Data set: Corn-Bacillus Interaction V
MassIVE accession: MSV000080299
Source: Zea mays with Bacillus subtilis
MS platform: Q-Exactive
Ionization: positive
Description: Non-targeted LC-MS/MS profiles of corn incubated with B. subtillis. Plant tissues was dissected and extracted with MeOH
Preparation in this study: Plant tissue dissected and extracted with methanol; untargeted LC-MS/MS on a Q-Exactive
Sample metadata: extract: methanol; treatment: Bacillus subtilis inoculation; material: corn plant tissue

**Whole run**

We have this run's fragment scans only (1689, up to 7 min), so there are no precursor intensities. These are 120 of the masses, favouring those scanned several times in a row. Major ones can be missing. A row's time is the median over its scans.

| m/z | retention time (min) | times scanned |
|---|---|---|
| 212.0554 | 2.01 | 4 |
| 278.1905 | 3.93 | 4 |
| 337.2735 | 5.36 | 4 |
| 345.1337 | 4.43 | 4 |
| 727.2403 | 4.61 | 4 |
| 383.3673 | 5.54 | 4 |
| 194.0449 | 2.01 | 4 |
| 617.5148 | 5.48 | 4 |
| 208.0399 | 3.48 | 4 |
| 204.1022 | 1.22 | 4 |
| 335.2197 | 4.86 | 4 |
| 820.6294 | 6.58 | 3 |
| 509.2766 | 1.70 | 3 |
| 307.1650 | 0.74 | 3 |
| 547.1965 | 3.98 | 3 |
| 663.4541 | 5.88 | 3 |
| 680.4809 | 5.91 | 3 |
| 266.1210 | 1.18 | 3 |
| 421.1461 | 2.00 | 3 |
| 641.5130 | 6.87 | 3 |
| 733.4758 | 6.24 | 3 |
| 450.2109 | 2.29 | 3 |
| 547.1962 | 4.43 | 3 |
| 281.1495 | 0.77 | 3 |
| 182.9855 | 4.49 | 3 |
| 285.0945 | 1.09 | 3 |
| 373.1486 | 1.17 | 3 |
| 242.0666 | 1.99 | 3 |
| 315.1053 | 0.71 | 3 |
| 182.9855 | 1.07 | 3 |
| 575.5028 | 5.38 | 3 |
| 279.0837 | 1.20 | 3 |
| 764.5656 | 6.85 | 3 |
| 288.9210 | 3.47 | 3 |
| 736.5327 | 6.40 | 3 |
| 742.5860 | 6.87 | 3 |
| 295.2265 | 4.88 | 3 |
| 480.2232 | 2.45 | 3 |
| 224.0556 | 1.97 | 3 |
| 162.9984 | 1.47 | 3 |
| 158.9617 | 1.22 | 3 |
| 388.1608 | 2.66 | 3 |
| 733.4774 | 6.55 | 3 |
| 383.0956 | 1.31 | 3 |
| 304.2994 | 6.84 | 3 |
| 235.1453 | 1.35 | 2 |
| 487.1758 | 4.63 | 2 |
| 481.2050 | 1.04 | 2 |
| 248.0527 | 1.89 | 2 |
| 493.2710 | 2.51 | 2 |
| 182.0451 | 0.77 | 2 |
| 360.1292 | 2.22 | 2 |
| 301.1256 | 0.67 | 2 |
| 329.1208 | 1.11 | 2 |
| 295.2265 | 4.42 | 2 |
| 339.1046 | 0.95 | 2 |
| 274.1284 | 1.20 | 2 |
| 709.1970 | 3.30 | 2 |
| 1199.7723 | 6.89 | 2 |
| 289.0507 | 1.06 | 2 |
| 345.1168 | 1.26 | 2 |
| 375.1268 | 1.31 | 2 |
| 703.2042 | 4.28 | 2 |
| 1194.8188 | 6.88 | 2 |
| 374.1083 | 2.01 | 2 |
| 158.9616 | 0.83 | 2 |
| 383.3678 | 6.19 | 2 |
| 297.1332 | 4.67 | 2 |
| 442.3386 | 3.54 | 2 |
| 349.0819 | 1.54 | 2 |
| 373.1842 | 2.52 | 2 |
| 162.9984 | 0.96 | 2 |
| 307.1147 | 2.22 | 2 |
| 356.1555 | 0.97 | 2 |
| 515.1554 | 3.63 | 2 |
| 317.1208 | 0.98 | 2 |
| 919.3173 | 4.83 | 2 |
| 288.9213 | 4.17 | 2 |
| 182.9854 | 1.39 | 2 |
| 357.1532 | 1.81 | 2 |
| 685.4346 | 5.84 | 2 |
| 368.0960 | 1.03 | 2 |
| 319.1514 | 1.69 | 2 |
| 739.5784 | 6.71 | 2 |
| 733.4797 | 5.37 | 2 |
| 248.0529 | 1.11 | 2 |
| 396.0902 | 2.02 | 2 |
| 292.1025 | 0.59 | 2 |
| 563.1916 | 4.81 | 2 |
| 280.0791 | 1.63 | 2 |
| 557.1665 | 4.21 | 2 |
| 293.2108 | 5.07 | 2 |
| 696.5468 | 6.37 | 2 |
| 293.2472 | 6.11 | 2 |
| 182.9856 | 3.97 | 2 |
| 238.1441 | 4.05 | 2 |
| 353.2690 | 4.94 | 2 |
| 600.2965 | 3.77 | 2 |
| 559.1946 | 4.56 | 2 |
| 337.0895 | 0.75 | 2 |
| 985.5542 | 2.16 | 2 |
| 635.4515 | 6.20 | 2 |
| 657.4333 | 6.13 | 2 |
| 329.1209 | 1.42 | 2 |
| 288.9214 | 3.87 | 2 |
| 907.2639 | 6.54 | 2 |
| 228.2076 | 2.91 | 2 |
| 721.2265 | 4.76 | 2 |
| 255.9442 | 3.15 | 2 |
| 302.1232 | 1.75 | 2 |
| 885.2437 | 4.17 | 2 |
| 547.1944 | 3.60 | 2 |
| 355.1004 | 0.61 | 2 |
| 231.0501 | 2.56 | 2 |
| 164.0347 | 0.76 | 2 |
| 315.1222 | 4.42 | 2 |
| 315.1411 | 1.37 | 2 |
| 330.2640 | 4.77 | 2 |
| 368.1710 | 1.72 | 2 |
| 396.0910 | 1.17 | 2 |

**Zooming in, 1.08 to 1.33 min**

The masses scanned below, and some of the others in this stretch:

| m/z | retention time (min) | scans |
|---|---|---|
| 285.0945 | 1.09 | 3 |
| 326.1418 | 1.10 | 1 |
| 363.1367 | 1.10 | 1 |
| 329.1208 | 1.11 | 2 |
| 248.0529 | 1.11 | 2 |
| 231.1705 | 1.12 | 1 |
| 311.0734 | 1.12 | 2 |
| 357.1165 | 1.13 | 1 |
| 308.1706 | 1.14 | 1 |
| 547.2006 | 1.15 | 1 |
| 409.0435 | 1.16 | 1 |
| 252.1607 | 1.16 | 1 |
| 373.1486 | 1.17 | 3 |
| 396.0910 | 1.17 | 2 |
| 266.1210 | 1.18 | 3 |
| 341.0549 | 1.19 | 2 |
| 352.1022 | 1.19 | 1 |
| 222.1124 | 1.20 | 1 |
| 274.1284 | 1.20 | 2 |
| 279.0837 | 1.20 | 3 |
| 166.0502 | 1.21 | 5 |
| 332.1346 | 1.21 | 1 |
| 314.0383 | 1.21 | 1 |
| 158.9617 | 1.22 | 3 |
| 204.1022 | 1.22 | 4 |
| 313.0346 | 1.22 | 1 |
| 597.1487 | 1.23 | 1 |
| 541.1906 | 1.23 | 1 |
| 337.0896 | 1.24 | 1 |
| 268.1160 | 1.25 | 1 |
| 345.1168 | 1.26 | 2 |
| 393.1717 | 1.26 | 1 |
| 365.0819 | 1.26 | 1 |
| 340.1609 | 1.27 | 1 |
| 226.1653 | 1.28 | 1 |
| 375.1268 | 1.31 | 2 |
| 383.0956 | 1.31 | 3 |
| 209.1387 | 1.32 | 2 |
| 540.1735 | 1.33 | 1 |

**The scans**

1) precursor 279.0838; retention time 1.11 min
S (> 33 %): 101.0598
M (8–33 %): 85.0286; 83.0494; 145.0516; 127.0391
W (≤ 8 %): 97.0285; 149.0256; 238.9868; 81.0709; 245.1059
[M+Na]+ of C12H16O6; a weak lead is phenylglucoside, OCC1OC(Oc2ccccc2)C(O)C(O)C1O or something close to it. Another ion of the same compound would help confirm this.
Peaks:
- 127.0391: C6H7O3+
- 101.0598: C5H9O2+
- 97.0285: C5H5O2+
- 85.0286: C4H5O2+
- 83.0494: C5H7O+

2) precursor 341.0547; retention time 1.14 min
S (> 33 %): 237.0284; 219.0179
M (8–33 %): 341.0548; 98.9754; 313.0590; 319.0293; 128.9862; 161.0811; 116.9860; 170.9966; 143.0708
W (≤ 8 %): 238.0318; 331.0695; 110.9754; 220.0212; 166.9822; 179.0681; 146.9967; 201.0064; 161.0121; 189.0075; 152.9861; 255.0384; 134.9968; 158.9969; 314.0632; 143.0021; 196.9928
Neutral losses: CO to 313.0590. Candidate ion formulas, none certain: C12H13N4O6S+, score 0.50. The first would be C12H12N4O6S as [M+H]+. If C12H13N4O6S+: assigned product ions: 313.0590 C11H13N4O5S+, 237.0284 C5H9N4O5S+, 219.0179 C5H7N4O4S+, 189.0075 C4H5N4O3S+, 110.9754 CH3O4S+, 98.9754 H3O4S+. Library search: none.

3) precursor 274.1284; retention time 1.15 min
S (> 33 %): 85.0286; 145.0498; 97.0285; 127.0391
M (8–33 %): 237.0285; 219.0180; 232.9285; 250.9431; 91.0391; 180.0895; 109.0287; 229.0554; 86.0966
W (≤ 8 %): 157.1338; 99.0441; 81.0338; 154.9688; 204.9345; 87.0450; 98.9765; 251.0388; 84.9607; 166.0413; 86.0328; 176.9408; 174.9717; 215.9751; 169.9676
Elutes with scan 1, and the two masses fit one molecule, C12H16O6, as [M+Na]+ there and [M+NH4]+ here. [M+NH4]+ of C12H16O6; a weak lead is phenylglucoside, OCC1OC(Oc2ccccc2)C(O)C(O)C1O or something close to it.
Peaks:
- 145.0498: C6H9O4+
- 127.0391: C6H7O3+
- 109.0287: C6H5O2+
- 99.0441: C5H7O2+
- 97.0285: C5H5O2+
- 91.0391: C3H7O3+
- 87.0450: C4H7O2+
- 85.0286: C4H5O2+
- 81.0338: C5H5O+

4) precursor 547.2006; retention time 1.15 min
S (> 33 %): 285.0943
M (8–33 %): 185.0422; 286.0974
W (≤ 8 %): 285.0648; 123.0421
Composition C22H36NaO14+; not identified further.
Peaks:
- 285.0943: C11H18NaO7+
- 185.0422: C6H10NaO5+
- 123.0421: C5H8NaO2+

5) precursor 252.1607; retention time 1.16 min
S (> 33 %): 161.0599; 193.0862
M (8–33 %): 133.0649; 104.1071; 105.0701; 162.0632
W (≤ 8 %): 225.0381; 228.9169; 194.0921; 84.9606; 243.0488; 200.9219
Best ion formula, uncertain: C14H22NO3+.

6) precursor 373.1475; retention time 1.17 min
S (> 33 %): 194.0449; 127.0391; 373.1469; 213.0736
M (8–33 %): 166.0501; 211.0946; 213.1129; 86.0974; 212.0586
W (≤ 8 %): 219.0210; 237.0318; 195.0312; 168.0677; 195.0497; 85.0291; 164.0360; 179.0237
Neutral losses: C6H10O5 to 211.0946. Small ions: 127.0391 C6H7O3+. Formula: undetermined. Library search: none.

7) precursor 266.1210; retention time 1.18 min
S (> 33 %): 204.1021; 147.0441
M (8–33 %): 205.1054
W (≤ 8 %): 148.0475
C14H20NO2S+; most likely C14H20NO2S as [M]+. No structure assigned.
Peaks:
- 204.1021: C12H14NO2+ (loss of C2H6S)
- 147.0441: C9H7O2+
Possible structures for C14H20NO2S [M]+ (probability):
- C[S+](C)CCCNC(=O)C=Cc1ccc(O)cc1 (in silico) (0.24)
- not listed (0.76)

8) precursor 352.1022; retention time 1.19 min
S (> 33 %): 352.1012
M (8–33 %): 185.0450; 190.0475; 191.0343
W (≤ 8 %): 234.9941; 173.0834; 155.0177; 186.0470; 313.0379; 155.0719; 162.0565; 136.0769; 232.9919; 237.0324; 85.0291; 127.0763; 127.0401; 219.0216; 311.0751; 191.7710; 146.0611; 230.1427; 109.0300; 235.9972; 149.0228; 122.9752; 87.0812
Best ion formula, uncertain: C14H19NNaO8+.
Peaks:
- 352.1012: C14H19NNaO8+ precursor
- 191.0343: C10H7O4+
- 190.0475: C8H9NNaO3+
- 185.0450: C8H9O5+
- 173.0834: C11H11NO+•
- 127.0763: C7H11O2+
- 85.0291: C4H5O2+

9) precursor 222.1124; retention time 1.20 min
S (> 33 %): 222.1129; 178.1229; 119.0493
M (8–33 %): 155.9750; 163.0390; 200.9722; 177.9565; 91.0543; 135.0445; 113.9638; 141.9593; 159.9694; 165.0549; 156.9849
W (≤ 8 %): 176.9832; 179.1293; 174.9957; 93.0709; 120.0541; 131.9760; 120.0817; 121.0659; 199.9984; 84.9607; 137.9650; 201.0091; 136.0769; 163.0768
Composition C12H16NO3+; not identified further.
Peaks:
- 222.1129: C12H16NO3+ precursor
- 178.1229: C11H16NO+ (loss of CO2)
- 165.0549: C9H9O3+ (loss of C3H7N)
- 163.0390: C9H7O3+ (loss of C3H9N)
- 135.0445: C8H7O2+ (loss of C4H9NO)
- 120.0817: C8H10N+
- 119.0493: C8H7O+
- 93.0709: C7H9+
- 91.0543: C7H7+

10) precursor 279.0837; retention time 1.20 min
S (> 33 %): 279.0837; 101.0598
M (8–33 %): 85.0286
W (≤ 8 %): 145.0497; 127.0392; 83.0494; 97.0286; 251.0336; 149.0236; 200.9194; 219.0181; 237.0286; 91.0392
[M+Na]+ of C12H16O6; a weak lead is phenylglucoside, OCC1OC(Oc2ccccc2)C(O)C(O)C1O or something close to it. Another ion of the same compound would help confirm this.
Peaks:
- 279.0837: C12H16NaO6+ precursor
- 145.0497: C6H9O4+
- 127.0392: C6H7O3+
- 101.0598: C5H9O2+
- 97.0286: C5H5O2+
- 85.0286: C4H5O2+
- 83.0494: C5H7O+

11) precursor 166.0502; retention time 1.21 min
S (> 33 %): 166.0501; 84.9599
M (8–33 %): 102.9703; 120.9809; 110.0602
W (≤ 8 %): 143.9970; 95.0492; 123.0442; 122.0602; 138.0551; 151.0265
Likely calcium adduct ion: CaC2H12N3O3+.

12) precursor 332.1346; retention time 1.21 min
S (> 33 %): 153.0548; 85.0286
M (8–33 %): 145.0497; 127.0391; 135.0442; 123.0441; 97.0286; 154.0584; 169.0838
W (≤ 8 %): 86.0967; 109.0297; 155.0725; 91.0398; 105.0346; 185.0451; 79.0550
C14H22NO8+; most likely C14H18O8 as [M+NH4]+. No structure assigned.
Peaks:
- 153.0548: C8H9O3+
- 145.0497: C6H9O4+
- 135.0442: C8H7O2+
- 127.0391: C6H7O3+
- 123.0441: C7H7O2+
- 97.0286: C5H5O2+
- 91.0398: C3H7O3+
- 85.0286: C4H5O2+

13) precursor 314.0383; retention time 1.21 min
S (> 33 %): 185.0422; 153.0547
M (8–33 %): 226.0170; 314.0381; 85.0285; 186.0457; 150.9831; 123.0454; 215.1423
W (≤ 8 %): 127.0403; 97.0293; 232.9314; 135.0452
C11H14NaO7S+; most likely C11H14O7S as [M+Na]+. No structure assigned. What was isolated is the M+1 isotope of that ion.

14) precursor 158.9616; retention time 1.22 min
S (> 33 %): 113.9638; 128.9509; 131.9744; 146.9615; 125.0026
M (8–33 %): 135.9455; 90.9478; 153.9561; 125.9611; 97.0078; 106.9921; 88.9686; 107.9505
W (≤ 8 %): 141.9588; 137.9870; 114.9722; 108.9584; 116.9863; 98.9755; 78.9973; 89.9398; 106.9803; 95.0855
Likely salt cluster ion.

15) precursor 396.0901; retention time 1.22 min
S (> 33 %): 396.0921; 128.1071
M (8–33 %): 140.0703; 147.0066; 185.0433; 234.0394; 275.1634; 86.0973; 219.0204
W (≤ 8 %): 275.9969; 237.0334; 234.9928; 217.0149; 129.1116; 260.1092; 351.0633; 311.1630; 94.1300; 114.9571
Best ion formula, uncertain: C15H19NNaO10+. This scan alone may not settle the call.
Peaks:
- 396.0921: C15H19NNaO10+ precursor
- 275.9969: C6H7NNaO10+
- 234.0394: C11H8NO5+
- 140.0703: C7H10NO2+
- 128.1071: C7H14NO+
- 86.0973: C5H12N+
Possible structures for C15H19NO10 [M+Na]+ (probability):
- DIMBOA + O-Hex, COc1ccc2c(c1)OC(OC1OC(CO)C(O)C(O)C1O)C(=O)N2O (0.19)
- not listed (0.81)

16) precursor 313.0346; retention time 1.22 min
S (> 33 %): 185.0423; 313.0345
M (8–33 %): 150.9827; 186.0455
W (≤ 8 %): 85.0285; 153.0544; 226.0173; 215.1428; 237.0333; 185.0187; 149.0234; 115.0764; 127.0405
C11H14NaO7S+; most likely C11H14O7S as [M+Na]+. No structure assigned.
Peaks:
- 313.0345: C11H14NaO7S+ precursor
- 185.0423: C6H10NaO5+
- 153.0544: C8H9O3+
- 150.9827: C5H4NaO2S+
- 85.0285: C4H5O2+
Possible structures for C11H14O7S [M+Na]+ (probability):
- O=C(OC1OC(CO)C(O)C(O)C1O)c1cccs1 (in silico) (0.19)
- not listed (0.81)

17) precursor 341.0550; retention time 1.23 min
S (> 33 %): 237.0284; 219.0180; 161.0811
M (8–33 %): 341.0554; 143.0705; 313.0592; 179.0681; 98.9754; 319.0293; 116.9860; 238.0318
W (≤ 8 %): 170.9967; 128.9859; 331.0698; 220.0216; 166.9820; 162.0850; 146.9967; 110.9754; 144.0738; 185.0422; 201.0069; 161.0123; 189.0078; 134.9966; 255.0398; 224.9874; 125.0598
Neutral losses: CO to 313.0592. Candidate ion formulas, none certain: C12H13N4O6S+, score 0.62. The first would be C12H12N4O6S as [M+H]+. If C12H13N4O6S+: fragments: 313.0592 C11H13N4O5S+, 237.0284 C5H9N4O5S+, 219.0180 C5H7N4O4S+, 201.0069 C5H5N4O3S+, 189.0078 C4H5N4O3S+, 110.9754 CH3O4S+, 98.9754 H3O4S+. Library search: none.

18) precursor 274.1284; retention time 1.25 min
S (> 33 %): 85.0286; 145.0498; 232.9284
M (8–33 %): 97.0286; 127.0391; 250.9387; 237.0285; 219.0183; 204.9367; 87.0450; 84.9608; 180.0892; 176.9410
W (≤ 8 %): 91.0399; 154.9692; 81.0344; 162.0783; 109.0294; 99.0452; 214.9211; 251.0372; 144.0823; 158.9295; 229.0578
Comes out with scan 1, and together they fit one molecule, C12H16O6, as [M+Na]+ there and [M+NH4]+ here. [M+NH4]+ of C12H16O6; a weak lead is phenylglucoside, OCC1OC(Oc2ccccc2)C(O)C(O)C1O or something close to it.
Peaks:
- 145.0498: C6H9O4+
- 127.0391: C6H7O3+
- 109.0294: C6H5O2+
- 97.0286: C5H5O2+
- 91.0399: C3H7O3+
- 87.0450: C4H7O2+
- 85.0286: C4H5O2+
- 81.0344: C5H5O+

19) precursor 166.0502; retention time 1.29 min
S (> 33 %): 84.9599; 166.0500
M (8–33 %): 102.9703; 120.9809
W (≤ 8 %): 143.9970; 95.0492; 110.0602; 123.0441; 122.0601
Likely calcium adduct ion: CaC2H12N3O3+.

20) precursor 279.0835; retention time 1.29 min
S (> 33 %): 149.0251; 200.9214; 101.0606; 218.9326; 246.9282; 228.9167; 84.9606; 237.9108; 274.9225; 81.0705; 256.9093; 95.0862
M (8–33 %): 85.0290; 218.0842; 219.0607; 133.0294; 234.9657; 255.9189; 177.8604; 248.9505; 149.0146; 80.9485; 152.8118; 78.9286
Small ions: 101.0606 C5H9O2+, 95.0862 C7H11+, 85.0290 C4H5O2+, 81.0705 C6H9+. Formula: undetermined. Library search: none.

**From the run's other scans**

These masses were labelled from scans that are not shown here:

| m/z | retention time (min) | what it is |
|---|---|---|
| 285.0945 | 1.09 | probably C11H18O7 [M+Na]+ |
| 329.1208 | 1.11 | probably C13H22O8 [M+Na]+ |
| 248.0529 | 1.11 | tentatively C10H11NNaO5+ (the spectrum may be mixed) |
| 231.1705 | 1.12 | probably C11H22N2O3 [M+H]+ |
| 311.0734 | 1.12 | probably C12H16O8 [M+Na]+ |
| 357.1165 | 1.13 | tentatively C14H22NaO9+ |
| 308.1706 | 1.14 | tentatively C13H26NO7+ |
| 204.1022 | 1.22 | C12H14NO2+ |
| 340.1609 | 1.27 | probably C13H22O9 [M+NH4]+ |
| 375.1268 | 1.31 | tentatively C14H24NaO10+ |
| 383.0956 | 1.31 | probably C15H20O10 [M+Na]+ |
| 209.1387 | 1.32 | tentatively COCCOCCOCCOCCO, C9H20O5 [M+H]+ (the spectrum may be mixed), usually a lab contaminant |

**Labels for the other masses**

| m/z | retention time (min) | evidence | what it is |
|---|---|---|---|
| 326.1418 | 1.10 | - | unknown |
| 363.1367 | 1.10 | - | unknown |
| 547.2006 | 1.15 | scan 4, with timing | probably [2M+Na]+ of the molecule that gives 285.0945 (C11H18O7) |
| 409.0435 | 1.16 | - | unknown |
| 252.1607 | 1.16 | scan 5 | tentatively C14H22NO3+ |
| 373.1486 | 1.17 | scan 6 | unknown |
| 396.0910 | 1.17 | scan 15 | tentatively C15H19NNaO10+ |
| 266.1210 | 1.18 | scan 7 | probably C14H20NO2S [M]+ |
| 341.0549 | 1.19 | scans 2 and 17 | unknown |
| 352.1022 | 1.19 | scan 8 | tentatively C14H19NNaO8+ |
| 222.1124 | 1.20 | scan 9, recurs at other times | C12H16NO3+ (perhaps background, or a peak's tail) |
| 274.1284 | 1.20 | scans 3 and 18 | tentatively phenylglucoside or an isomer, C12H16O6 [M+NH4]+ |
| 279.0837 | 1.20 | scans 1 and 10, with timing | probably [M+Na]+ of the molecule that gives 274.1284 (tentatively phenylglucoside or an isomer) |
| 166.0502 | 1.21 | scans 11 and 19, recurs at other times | probably a calcium adduct ion (perhaps background, or a peak's tail) |
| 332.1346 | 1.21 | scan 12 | probably C14H18O8 [M+NH4]+ |
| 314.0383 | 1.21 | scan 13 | perhaps an isotope peak of C11H14NaO7S+ |
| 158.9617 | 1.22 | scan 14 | probably a salt cluster ion |
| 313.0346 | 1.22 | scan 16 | probably C11H14O7S [M+Na]+ |
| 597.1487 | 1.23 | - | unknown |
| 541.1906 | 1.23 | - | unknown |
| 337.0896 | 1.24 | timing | probably [M+Na]+ of the molecule that gives 332.1346 (C14H18O8) |
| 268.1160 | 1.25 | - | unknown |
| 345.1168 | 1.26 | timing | probably [M+Na]+ of the molecule that gives 340.1609 (C13H22O9) |
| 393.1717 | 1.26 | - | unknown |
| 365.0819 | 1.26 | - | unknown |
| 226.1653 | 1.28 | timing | probably [M+NH4]+ of the molecule that gives 209.1387 (tentatively COCCOCCOCCOCCO), usually a lab contaminant |
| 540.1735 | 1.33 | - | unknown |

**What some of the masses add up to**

- At 1.09 min, 2 masses probably come from one molecule, C11H18O7: 285.0945 [M+Na]+ and 547.2006 [2M+Na]+.
- At 1.20 min, 2 masses probably come from one molecule, tentatively phenylglucoside or an isomer (C12H16O6): 274.1284 [M+NH4]+ and 279.0837 [M+Na]+.
- At 1.21 min, 2 masses probably come from one molecule, C14H18O8: 332.1346 [M+NH4]+ and 337.0896 [M+Na]+.
- At 1.27 min, 2 masses probably come from one molecule, C13H22O9: 340.1609 [M+NH4]+ and 345.1168 [M+Na]+.
- At 1.32 min, 2 masses probably come from one molecule, tentatively COCCOCCOCCOCCO (C9H20O5), usually a lab contaminant: 209.1387 [M+H]+ and 226.1653 [M+NH4]+.